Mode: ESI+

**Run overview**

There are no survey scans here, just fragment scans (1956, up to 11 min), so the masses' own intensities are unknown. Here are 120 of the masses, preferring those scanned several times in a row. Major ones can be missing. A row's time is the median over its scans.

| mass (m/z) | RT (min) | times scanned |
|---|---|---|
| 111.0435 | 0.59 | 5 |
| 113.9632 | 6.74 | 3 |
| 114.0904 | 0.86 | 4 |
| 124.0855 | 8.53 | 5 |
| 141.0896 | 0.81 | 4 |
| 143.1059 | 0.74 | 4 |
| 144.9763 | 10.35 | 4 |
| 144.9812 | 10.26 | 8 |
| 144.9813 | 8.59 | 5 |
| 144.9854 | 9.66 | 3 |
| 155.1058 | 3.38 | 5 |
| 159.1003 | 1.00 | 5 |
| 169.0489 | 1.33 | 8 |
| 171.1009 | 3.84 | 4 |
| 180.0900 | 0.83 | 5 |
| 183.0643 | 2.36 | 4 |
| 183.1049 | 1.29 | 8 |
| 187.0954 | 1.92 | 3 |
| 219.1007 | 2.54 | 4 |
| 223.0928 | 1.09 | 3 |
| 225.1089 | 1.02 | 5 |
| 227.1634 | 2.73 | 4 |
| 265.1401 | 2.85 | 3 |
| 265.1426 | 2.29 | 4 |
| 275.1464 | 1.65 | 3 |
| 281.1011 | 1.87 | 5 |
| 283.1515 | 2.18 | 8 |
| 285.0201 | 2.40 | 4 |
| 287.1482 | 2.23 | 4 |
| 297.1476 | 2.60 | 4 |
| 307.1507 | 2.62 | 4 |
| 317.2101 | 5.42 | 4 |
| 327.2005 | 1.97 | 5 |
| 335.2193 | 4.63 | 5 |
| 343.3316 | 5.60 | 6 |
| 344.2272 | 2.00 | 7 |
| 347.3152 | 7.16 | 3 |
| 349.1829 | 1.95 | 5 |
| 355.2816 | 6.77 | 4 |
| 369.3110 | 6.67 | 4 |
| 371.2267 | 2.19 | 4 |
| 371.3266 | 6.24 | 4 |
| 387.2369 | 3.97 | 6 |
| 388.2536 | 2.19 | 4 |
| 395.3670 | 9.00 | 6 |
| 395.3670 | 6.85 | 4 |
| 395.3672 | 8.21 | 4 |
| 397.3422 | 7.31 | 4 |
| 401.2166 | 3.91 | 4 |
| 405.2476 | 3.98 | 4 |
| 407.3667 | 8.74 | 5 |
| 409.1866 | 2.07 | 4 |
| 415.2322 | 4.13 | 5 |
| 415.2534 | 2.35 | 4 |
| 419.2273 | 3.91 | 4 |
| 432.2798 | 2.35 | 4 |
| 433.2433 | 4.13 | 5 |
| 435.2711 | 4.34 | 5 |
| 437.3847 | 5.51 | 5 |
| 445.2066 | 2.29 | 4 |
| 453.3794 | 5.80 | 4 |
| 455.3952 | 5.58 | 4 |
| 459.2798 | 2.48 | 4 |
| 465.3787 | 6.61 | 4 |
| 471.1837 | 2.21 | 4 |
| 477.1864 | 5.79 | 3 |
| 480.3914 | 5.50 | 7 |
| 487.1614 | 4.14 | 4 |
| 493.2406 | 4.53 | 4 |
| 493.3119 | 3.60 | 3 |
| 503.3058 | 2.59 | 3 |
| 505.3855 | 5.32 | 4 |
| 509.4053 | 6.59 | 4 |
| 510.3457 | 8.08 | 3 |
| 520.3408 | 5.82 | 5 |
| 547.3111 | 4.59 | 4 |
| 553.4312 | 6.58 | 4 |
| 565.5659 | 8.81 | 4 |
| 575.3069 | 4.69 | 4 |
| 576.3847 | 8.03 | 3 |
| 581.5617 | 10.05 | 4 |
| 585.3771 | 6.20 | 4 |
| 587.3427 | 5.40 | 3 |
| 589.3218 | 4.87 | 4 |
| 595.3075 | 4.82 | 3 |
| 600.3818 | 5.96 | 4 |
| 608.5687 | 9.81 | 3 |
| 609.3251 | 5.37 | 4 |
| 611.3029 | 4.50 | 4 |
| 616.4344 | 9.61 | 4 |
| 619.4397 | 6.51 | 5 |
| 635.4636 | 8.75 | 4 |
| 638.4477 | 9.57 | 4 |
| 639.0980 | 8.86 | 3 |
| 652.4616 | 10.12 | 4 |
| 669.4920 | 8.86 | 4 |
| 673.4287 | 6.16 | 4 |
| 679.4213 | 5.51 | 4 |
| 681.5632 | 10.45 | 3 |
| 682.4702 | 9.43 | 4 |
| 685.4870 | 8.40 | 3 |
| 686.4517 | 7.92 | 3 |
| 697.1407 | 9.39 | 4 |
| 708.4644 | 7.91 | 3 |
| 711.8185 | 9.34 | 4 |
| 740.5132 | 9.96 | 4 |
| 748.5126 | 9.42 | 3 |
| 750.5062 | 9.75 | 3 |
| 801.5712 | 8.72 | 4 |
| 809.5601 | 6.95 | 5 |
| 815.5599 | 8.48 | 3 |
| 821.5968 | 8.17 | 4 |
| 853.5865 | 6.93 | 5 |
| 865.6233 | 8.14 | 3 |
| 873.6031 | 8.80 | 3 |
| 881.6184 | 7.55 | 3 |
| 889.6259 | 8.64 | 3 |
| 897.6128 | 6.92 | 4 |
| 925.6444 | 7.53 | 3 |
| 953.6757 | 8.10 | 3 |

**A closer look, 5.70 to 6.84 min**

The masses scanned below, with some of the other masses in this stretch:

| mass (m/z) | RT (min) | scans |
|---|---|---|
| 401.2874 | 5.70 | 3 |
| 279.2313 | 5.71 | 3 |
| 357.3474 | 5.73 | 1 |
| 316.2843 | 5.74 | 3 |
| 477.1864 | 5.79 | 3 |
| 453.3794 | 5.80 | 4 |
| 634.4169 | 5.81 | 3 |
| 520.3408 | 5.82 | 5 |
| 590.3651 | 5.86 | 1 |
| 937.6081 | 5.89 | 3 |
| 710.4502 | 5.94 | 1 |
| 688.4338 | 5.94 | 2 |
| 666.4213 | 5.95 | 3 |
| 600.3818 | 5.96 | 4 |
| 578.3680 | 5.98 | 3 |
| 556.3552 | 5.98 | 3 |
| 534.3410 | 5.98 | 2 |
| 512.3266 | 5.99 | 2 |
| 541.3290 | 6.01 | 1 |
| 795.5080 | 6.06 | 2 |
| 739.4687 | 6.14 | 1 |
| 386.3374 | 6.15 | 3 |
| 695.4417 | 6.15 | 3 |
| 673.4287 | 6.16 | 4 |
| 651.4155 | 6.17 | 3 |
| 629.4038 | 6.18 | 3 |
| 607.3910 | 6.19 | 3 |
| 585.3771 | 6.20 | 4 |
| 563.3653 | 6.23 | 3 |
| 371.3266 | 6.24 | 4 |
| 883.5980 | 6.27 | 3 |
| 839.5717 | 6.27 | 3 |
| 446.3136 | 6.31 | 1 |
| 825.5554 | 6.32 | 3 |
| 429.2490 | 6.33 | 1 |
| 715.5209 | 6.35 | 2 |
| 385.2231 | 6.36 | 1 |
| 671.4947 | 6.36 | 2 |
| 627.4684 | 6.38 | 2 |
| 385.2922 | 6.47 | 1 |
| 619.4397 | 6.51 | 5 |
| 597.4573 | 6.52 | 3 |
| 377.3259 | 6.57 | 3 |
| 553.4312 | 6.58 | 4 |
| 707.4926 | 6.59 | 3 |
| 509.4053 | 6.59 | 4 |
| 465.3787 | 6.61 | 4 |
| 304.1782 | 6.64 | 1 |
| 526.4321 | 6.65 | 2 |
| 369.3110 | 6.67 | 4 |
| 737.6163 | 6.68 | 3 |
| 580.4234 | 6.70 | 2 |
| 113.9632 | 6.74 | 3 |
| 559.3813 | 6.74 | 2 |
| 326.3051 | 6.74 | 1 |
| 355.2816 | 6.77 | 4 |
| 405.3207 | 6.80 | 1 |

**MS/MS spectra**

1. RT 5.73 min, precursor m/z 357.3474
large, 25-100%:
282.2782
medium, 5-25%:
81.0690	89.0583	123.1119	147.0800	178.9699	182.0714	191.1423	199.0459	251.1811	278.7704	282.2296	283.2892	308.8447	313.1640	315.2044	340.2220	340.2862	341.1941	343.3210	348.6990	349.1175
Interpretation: Tentative composition C21H45N2O2+. This scan alone may not settle the call.
Annotated peaks: 81.0690 C6H9+; 191.1423 C13H19O+; 282.2782 C18H36NO+ loss of C3H9NO

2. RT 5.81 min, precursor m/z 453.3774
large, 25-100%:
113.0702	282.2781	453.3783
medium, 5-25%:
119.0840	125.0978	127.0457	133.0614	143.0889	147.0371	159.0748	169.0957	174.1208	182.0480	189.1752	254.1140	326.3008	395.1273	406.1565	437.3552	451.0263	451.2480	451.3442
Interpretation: Fragments with one fitting formula: 159.0748 C6H11N2O3+, 113.0702 C5H9N2O+.

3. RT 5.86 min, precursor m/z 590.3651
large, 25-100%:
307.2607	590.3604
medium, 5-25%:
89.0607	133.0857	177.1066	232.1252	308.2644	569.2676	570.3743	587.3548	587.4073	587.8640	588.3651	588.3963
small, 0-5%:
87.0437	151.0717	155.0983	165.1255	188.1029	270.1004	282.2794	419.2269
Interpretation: Fragments with one fitting formula: 133.0857 C6H13O3+, 87.0437 C4H7O2+. Possible markers: 133.0857 (polyethylene glycol unit).

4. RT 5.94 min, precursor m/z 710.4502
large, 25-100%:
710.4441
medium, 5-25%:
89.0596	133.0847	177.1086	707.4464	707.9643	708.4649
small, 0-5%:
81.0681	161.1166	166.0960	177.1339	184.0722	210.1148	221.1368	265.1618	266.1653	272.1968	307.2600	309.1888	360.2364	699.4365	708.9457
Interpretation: Fragments with one fitting formula: 166.0960 C8H12N3O+, 161.1166 C8H17O3+, 89.0596 C4H9O2+. Possible markers: 89.0596 (polyethylene glycol unit).

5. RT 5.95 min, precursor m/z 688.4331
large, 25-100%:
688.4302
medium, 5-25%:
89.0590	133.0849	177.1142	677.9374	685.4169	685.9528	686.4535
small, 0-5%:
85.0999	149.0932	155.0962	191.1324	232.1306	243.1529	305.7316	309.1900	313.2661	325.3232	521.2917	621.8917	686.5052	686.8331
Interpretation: Fragments with one fitting formula: 133.0849 C6H13O3+, 89.0590 C4H9O2+. Possible markers: 133.0849 (polyethylene glycol unit), 89.0590 (polyethylene glycol unit).

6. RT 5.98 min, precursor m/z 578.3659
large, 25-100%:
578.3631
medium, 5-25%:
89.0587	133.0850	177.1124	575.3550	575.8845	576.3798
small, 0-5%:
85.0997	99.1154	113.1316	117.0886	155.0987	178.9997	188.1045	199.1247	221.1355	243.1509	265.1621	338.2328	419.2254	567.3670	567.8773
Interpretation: Fragments with one fitting formula: 133.0850 C6H13O3+, 113.1316 C8H17+, 89.0587 C4H9O2+. Possible markers: 133.0850 (polyethylene glycol unit), 89.0587 (polyethylene glycol unit).

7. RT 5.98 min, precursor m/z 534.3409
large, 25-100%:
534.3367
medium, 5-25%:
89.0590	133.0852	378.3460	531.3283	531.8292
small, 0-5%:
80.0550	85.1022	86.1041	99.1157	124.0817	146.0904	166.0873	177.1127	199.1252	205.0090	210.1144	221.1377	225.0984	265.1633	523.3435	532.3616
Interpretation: Fragments with one fitting formula: 133.0852 C6H13O3+, 99.1157 C7H15+, 89.0590 C4H9O2+. Possible markers: 133.0852 (polyethylene glycol unit), 89.0590 (polyethylene glycol unit).

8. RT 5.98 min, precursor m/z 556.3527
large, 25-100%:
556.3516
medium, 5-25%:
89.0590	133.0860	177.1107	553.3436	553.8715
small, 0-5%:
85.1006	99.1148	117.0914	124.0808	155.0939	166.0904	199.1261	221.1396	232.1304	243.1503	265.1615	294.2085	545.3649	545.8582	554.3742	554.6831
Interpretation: Fragments with one fitting formula: 89.0590 C4H9O2+, 85.1006 C6H13+. Possible markers: 89.0590 (polyethylene glycol unit).

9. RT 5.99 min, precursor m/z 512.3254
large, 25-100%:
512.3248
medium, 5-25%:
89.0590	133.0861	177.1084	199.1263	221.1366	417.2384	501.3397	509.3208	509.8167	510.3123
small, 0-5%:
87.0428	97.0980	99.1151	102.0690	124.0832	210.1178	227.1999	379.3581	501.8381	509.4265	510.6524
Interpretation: Fragments with one fitting formula: 89.0590 C4H9O2+, 87.0428 C4H7O2+. Possible markers: 89.0590 (polyethylene glycol unit).

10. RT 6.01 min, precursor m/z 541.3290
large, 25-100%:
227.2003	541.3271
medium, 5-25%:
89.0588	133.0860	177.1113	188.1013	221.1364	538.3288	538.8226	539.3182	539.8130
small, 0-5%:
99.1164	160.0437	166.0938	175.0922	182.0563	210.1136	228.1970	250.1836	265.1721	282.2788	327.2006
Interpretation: Fragments with one fitting formula: 99.1164 C7H15+, 89.0588 C4H9O2+. Possible markers: 89.0588 (polyethylene glycol unit).

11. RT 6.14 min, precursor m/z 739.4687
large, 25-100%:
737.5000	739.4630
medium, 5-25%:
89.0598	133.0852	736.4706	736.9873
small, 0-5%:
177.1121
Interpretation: Fragments with one fitting formula: 133.0852 C6H13O3+, 89.0598 C4H9O2+.

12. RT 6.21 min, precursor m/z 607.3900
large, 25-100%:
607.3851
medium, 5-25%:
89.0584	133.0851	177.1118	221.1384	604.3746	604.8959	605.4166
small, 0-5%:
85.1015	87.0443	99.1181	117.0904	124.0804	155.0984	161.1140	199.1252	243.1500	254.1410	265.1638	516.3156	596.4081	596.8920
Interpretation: Fragments with one fitting formula: 133.0851 C6H13O3+, 117.0904 C6H13O2+, 89.0584 C4H9O2+. Possible markers: 133.0851 (polyethylene glycol unit), 89.0584 (polyethylene glycol unit).

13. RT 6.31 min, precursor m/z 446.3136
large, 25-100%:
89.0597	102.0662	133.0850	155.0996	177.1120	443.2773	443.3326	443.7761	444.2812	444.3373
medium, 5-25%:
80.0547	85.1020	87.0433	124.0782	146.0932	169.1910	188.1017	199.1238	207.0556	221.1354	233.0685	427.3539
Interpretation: Fragments with one fitting formula: 133.0850 C6H13O3+, 89.0597 C4H9O2+, 87.0433 C4H7O2+. Possible markers: 133.0850 (polyethylene glycol unit), 89.0597 (polyethylene glycol unit).

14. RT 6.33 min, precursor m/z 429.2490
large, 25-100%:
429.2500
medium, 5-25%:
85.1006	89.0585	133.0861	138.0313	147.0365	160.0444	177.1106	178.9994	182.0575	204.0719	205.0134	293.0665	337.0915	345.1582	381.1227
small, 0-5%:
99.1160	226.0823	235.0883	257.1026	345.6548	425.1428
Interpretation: Fragments with one fitting formula: 99.1160 C7H15+, 89.0585 C4H9O2+, 85.1006 C6H13+. Possible markers: 89.0585 (polyethylene glycol unit).

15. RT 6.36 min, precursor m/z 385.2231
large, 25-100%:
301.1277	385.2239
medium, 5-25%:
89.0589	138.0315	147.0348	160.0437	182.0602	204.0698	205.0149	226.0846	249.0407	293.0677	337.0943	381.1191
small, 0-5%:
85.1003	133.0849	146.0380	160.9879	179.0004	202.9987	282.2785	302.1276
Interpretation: Fragments with one fitting formula: 133.0849 C6H13O3+, 89.0589 C4H9O2+, 85.1003 C6H13+. Possible markers: 89.0589 (polyethylene glycol unit).

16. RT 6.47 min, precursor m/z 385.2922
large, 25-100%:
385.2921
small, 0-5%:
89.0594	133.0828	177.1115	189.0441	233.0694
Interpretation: Composition C20H42NaO5+; not identified further. Another ion of the same compound would help confirm this.

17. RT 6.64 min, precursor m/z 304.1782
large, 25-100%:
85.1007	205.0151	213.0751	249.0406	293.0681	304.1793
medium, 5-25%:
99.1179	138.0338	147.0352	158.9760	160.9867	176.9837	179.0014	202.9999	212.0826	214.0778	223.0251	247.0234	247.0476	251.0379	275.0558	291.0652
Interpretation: Fragments with one fitting formula: 85.1007 C6H13+.

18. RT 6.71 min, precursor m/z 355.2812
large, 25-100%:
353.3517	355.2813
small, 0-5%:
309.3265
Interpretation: Composition C19H40NaO4+; not identified further. Another ion of the same compound would help confirm this.

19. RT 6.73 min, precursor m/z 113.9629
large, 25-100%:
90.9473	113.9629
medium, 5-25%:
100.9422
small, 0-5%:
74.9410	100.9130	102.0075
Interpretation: Reads as inorganic or metal-containing ion.

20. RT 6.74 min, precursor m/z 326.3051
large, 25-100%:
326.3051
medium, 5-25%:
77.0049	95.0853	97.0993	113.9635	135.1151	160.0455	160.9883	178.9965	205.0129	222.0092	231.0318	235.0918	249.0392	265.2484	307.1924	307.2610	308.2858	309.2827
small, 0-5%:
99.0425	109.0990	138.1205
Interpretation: Composition C20H40NO2+; not identified further.

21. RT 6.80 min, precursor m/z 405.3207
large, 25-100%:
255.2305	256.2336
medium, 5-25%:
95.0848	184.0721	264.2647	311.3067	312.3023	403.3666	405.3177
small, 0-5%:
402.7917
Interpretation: Likely formula C22H44O6 ([M+H]+, ion C22H45O6+).
Annotated peaks: 95.0848 C7H11+; 255.2305 C16H31O2+; 405.3177 C22H45O6+ (precursor)
Chance of each structure for C22H44O6 [M+H]+: 2-[2-[2-(2-hydroxyethoxy)ethoxy]ethoxy]ethyl tetradecanoate, CCCCCCCCCCCCCC(=O)OCCOCCOCCOCCO 0.38; none of these 0.62

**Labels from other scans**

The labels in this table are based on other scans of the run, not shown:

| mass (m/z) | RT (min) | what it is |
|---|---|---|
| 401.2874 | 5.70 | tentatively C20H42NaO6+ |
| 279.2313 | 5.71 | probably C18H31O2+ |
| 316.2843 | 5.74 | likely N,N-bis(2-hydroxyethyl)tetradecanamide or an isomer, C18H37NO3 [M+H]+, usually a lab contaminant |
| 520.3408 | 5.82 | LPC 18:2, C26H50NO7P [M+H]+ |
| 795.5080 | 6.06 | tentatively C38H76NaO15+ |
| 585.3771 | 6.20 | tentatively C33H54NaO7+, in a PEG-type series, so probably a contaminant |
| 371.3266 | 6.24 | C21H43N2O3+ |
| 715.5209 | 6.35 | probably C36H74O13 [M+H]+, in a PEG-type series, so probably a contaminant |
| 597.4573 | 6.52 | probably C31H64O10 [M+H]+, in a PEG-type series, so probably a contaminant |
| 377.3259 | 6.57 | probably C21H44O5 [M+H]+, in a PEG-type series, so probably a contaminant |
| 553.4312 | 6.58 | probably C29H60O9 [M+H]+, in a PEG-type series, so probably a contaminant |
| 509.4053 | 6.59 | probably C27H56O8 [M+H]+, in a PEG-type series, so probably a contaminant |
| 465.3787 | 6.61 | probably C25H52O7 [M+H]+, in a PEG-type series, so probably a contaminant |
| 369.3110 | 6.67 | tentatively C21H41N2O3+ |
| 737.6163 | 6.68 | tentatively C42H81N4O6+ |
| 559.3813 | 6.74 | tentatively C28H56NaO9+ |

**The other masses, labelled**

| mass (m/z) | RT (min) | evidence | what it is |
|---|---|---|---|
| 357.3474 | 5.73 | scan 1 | tentatively C21H45N2O2+ |
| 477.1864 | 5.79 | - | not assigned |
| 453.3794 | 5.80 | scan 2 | not assigned |
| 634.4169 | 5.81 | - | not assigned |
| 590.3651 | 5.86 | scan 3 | not assigned |
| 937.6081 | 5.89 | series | probably an ethoxylated polymer, one of a series with steps of C2H4O |
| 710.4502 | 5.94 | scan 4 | not assigned |
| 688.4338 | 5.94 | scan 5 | not assigned |
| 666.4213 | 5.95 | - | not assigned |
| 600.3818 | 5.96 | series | probably an ethoxylated polymer, one of a series with steps of C2H4O |
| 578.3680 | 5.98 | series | probably an ethoxylated polymer, one of a series with steps of C2H4O |
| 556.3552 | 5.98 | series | probably an ethoxylated polymer, one of a series with steps of C2H4O |
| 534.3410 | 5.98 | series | probably an ethoxylated polymer, one of a series with steps of C2H4O |
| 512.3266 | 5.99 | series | probably an ethoxylated polymer, one of a series with steps of C2H4O |
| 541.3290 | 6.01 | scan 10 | not assigned |
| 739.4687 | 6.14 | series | probably an ethoxylated polymer, one of a series with steps of C2H4O |
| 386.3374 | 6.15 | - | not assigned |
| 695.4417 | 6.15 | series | probably an ethoxylated polymer, one of a series with steps of C2H4O |
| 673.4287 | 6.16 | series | probably an ethoxylated polymer, one of a series with steps of C2H4O |
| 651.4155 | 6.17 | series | probably an ethoxylated polymer, one of a series with steps of C2H4O |
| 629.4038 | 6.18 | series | probably an ethoxylated polymer, one of a series with steps of C2H4O |
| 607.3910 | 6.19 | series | probably an ethoxylated polymer, one of a series with steps of C2H4O |
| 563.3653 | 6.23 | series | probably an ethoxylated polymer, one of a series with steps of C2H4O |
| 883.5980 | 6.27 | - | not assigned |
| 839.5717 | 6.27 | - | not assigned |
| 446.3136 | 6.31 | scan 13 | not assigned |
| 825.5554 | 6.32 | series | probably an ethoxylated polymer, one of a series with steps of C2H4O |
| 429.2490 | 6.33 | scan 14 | not assigned |
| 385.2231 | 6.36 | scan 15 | not assigned |
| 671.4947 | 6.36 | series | probably an ethoxylated polymer, one of a series with steps of C2H4O |
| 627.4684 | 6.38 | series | probably an ethoxylated polymer, one of a series with steps of C2H4O |
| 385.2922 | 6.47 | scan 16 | probably C20H42NaO5+ |
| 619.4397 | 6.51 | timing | probably [M+Na]+ of the molecule that gives 597.4573 (C31H64O10), in a PEG-type series, so probably a contaminant |
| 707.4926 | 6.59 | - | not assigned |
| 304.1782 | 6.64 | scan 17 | not assigned |
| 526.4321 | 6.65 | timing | probably [M+NH4]+ of the molecule that gives 509.4053 (C27H56O8), in a PEG-type series, so probably a contaminant |
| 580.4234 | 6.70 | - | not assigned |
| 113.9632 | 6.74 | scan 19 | probably an inorganic or metal-containing ion |
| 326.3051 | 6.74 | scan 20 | probably C20H40NO2+ |
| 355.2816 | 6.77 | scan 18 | probably C19H40NaO4+ |
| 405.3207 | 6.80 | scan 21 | probably C22H44O6 [M+H]+ |

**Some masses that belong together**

- At 6.52 min, 2 masses probably come from one molecule, C31H64O10, in a PEG-type series, so probably a contaminant: 597.4573 [M+H]+ and 619.4397 [M+Na]+.
- At 6.59 min, 2 masses probably come from one molecule, C27H56O8, in a PEG-type series, so probably a contaminant: 509.4053 [M+H]+ and 526.4321 [M+NH4]+.